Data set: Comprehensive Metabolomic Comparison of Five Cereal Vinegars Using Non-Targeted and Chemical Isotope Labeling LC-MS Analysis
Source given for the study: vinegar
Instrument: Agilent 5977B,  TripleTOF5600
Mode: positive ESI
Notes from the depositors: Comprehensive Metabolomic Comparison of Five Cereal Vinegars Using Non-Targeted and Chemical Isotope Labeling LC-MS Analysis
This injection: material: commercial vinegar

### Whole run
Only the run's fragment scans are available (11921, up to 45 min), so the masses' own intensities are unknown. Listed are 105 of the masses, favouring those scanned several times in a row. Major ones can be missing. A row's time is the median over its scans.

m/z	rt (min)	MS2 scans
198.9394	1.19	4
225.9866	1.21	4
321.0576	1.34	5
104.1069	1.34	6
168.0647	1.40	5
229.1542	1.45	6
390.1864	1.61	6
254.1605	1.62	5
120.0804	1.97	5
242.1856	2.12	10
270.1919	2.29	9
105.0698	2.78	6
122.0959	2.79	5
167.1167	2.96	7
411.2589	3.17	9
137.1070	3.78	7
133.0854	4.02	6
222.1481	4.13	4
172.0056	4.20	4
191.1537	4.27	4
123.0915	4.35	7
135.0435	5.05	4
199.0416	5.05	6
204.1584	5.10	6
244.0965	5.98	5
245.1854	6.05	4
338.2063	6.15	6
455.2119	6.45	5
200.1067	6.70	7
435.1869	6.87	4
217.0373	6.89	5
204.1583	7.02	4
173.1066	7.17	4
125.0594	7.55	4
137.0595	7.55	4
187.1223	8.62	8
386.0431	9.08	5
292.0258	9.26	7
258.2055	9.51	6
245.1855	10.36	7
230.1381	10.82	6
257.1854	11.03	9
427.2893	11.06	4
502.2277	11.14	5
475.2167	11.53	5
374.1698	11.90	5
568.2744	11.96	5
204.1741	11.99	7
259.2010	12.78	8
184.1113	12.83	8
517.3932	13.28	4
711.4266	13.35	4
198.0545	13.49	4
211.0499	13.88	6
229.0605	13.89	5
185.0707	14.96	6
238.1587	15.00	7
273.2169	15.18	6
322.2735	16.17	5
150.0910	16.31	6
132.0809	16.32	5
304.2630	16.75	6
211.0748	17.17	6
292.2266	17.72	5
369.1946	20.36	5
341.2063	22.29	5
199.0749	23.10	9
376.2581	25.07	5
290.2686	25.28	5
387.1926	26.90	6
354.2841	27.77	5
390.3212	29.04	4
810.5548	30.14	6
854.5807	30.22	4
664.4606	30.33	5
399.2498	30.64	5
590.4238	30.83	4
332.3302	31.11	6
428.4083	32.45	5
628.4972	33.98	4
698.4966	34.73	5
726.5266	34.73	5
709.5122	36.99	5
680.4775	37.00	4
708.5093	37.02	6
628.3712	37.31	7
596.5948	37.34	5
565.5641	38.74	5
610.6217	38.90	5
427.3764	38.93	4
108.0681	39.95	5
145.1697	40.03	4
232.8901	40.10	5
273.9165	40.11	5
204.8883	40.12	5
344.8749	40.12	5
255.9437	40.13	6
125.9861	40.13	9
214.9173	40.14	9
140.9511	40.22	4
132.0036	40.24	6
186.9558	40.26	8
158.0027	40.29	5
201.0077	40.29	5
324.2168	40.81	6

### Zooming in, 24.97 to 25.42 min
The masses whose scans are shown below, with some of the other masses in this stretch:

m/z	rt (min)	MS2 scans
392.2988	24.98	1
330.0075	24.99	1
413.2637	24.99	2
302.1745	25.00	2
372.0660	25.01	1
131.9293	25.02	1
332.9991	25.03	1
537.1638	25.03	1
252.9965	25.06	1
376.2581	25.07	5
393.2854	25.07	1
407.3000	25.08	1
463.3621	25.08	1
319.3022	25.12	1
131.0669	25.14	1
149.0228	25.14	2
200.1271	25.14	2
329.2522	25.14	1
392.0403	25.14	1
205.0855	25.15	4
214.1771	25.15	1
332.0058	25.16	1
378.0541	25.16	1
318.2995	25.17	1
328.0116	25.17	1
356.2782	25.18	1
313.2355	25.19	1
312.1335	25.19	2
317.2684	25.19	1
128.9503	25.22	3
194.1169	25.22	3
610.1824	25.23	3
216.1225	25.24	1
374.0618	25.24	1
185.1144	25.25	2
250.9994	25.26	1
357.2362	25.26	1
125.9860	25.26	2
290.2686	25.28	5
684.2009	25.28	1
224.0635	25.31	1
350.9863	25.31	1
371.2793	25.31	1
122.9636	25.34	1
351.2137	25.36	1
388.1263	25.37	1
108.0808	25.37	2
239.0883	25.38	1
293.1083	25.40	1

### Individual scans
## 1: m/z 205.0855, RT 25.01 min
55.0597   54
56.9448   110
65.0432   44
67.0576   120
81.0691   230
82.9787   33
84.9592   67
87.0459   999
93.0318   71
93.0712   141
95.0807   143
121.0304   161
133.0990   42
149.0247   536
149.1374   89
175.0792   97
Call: Tentative composition C12H13O3+. The call may need more than this one scan. Some main peaks are unassigned, so the spectrum may be mixed.

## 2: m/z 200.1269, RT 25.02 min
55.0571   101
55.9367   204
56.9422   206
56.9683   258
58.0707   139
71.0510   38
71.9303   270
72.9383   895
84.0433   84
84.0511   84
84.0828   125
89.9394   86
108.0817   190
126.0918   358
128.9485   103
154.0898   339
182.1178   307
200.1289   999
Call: Tentative composition C10H18NO3+. Some main peaks are unassigned, so the spectrum may be mixed.

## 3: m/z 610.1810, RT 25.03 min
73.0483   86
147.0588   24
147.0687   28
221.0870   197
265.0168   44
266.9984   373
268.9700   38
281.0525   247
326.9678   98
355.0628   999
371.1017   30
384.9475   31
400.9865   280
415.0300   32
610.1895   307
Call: Reads as siloxane background ion.

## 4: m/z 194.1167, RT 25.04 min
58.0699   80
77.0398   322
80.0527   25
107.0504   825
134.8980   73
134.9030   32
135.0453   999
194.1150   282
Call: Tentative composition C11H16NO2+. The call may need more than this one scan.
Assigned peaks:
  77.0398 C6H5+ (C5H11NO2 lost)
  107.0504 C7H7O+ (C4H9NO lost)

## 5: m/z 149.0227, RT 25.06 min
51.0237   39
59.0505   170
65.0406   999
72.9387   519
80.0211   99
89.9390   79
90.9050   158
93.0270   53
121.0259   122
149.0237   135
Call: Ion formula C8H5O3+; adduct and structure open. May be an in-source fragment. Some main peaks are unassigned, so the spectrum may be mixed.

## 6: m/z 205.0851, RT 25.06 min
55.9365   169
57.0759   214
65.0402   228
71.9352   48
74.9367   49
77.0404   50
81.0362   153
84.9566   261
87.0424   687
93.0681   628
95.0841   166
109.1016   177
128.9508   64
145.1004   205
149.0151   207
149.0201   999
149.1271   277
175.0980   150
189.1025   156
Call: Tentative composition C12H13O3+. Some main peaks are unassigned, so the spectrum may be mixed.

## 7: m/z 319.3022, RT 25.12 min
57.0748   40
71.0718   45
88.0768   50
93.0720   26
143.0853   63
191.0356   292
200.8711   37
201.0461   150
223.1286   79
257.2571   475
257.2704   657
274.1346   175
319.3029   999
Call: Small ions: 88.0768 C4H10NO+.

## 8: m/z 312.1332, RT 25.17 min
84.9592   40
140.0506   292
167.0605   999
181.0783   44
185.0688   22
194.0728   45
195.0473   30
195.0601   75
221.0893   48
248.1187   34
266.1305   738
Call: Tentatively CC(C)C(NC(=O)c1cc2c(cn1)[nH]c1ccccc12)C(=O)O or a related isomer (C17H17N3O3, [M+H]+).
Assigned peaks:
  140.0506 C10H6N+ (C7H12N2O3 lost)
  167.0605 C11H7N2+ (C6H11NO3 lost)
  266.1305 C16H16N3O+ (CH2O2 lost)
Possible structures for C17H17N3O3 [M+H]+ (probability):
  CC(C)C(NC(=O)c1cc2c(cn1)[nH]c1ccccc12)C(=O)O (38%)
  none of these (62%)

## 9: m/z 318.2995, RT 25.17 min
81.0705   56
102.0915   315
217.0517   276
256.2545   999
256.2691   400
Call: Tentative composition C18H40NO3+.

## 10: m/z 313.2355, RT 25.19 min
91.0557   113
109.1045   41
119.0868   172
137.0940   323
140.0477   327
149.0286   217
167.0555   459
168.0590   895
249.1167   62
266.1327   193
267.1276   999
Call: Tentative composition C18H33O4+. This scan alone may not settle the call. Some main peaks are unassigned, so the spectrum may be mixed.

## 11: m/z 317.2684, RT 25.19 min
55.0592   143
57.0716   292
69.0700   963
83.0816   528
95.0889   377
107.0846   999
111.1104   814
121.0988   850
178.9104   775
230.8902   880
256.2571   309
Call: C18H37O4+; most likely C18H36O4 as [M+H]+. No structure assigned.

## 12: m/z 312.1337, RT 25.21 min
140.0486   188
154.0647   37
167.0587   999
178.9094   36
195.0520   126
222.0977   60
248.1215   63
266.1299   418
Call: C17H18N3O3+; most likely C17H17N3O3 as [M+H]+. No structure assigned. This scan alone may not settle the call.
Assigned peaks:
  140.0486 C10H6N+ (C7H12N2O3 lost)
  167.0587 C8H9NO3+•
  266.1299 C16H16N3O+ (CH2O2 lost)
Possible structures for C17H17N3O3 [M+H]+ (probability):
  CC(C)C(NC(=O)c1cc2c(cn1)[nH]c1ccccc12)C(=O)O (43%)
  none of these (57%)

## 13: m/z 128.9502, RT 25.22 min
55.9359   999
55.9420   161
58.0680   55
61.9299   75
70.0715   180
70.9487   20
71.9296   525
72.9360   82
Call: Reads as inorganic or metal-containing ion.

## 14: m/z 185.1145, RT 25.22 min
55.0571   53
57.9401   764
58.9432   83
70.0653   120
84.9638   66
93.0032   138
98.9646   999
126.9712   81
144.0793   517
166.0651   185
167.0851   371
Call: Reads as inorganic or metal-containing ion.

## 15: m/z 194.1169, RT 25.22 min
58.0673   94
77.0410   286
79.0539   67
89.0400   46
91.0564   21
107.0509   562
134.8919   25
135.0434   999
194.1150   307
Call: Tentative composition C11H16NO2+. The call may need more than this one scan.
Assigned peaks:
  79.0539 C6H7+ (C5H9NO2 lost)
  135.0434 C8H7O2+ (C3H9N lost)

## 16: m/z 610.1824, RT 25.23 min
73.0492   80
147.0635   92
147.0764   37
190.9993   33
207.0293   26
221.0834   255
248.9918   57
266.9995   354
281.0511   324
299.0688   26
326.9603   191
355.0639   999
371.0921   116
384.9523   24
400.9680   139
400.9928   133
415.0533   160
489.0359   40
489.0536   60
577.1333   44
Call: Reads as siloxane background ion.

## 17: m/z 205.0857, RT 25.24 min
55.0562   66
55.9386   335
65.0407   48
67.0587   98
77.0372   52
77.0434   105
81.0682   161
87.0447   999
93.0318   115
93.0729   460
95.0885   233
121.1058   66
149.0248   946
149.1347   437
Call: Ion formula C12H13O3+; adduct and structure open. This scan alone may not settle the call.

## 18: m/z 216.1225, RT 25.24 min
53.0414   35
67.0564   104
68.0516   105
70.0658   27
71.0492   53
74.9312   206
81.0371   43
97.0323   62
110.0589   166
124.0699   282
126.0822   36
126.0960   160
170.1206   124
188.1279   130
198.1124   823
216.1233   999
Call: Ion formula C10H18NO4+; adduct and structure open.

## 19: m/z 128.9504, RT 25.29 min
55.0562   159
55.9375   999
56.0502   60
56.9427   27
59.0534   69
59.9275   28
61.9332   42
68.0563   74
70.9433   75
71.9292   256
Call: Reads as inorganic or metal-containing ion.

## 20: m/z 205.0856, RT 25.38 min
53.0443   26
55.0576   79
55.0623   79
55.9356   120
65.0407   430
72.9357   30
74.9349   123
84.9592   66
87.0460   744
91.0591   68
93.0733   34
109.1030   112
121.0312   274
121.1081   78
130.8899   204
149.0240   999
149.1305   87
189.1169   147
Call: Tentative composition C12H13O3+. This scan alone may not settle the call. Some main peaks are unassigned, so the spectrum may be mixed.

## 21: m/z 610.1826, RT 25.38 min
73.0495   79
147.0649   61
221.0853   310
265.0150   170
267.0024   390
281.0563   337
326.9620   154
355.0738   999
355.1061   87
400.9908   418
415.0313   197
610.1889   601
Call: Reads as siloxane background ion.

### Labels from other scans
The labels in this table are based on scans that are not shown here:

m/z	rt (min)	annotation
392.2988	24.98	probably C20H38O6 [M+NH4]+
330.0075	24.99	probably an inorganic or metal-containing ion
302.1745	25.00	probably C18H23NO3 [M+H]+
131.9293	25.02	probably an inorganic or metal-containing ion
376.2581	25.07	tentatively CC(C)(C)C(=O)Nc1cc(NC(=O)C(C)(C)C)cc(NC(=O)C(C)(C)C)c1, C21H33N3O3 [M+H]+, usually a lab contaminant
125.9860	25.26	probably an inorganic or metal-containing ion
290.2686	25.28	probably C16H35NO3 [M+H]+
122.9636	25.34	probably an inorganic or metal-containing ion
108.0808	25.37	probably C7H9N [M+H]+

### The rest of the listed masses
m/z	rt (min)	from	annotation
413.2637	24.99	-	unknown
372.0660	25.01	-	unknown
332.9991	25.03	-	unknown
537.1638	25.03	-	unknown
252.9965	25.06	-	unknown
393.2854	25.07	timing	probably [M+NH4]+ of the molecule that gives 376.2581 (C21H33N3O3), usually a lab contaminant
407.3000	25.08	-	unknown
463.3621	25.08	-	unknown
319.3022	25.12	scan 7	unknown
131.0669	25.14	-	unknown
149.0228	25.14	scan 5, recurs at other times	probably C8H5O3+ (the spectrum may be mixed) (perhaps background, or a peak's tail)
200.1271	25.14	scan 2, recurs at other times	tentatively C10H18NO3+ (the spectrum may be mixed) (perhaps background, or a peak's tail)
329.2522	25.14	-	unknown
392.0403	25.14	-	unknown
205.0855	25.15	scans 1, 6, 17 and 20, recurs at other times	tentatively C12H13O3+ (the spectrum may be mixed) (perhaps background, or a peak's tail)
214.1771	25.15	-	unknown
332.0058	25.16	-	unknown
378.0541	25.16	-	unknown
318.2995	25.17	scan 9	tentatively C18H40NO3+
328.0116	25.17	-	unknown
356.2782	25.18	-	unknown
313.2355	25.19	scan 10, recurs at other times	tentatively C18H33O4+ (the spectrum may be mixed) (perhaps background, or a peak's tail)
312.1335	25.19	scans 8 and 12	tentatively CC(C)C(NC(=O)c1cc2c(cn1)[nH]c1ccccc12)C(=O)O or an isomer, C17H17N3O3 [M+H]+
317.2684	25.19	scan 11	probably C18H36O4 [M+H]+
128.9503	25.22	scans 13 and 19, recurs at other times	probably an inorganic or metal-containing ion (perhaps background, or a peak's tail)
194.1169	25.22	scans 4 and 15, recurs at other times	tentatively C11H16NO2+ (perhaps background, or a peak's tail)
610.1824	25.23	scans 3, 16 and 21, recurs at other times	probably a siloxane background ion (perhaps background, or a peak's tail)
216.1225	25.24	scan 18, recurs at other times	probably C10H18NO4+ (perhaps background, or a peak's tail)
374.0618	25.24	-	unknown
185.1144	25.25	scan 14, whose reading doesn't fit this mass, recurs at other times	unknown (perhaps background, or a peak's tail)
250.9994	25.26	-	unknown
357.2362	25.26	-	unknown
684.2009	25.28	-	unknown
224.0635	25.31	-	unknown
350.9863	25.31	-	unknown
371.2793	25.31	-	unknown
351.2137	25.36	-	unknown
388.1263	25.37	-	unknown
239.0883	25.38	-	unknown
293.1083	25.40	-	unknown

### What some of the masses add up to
- At 25.07 min, 2 masses probably come from one molecule, tentatively CC(C)(C)C(=O)Nc1cc(NC(=O)C(C)(C)C)cc(NC(=O)C(C)(C)C)c1 (C21H33N3O3), usually a lab contaminant: 376.2581 [M+H]+ and 393.2854 [M+NH4]+.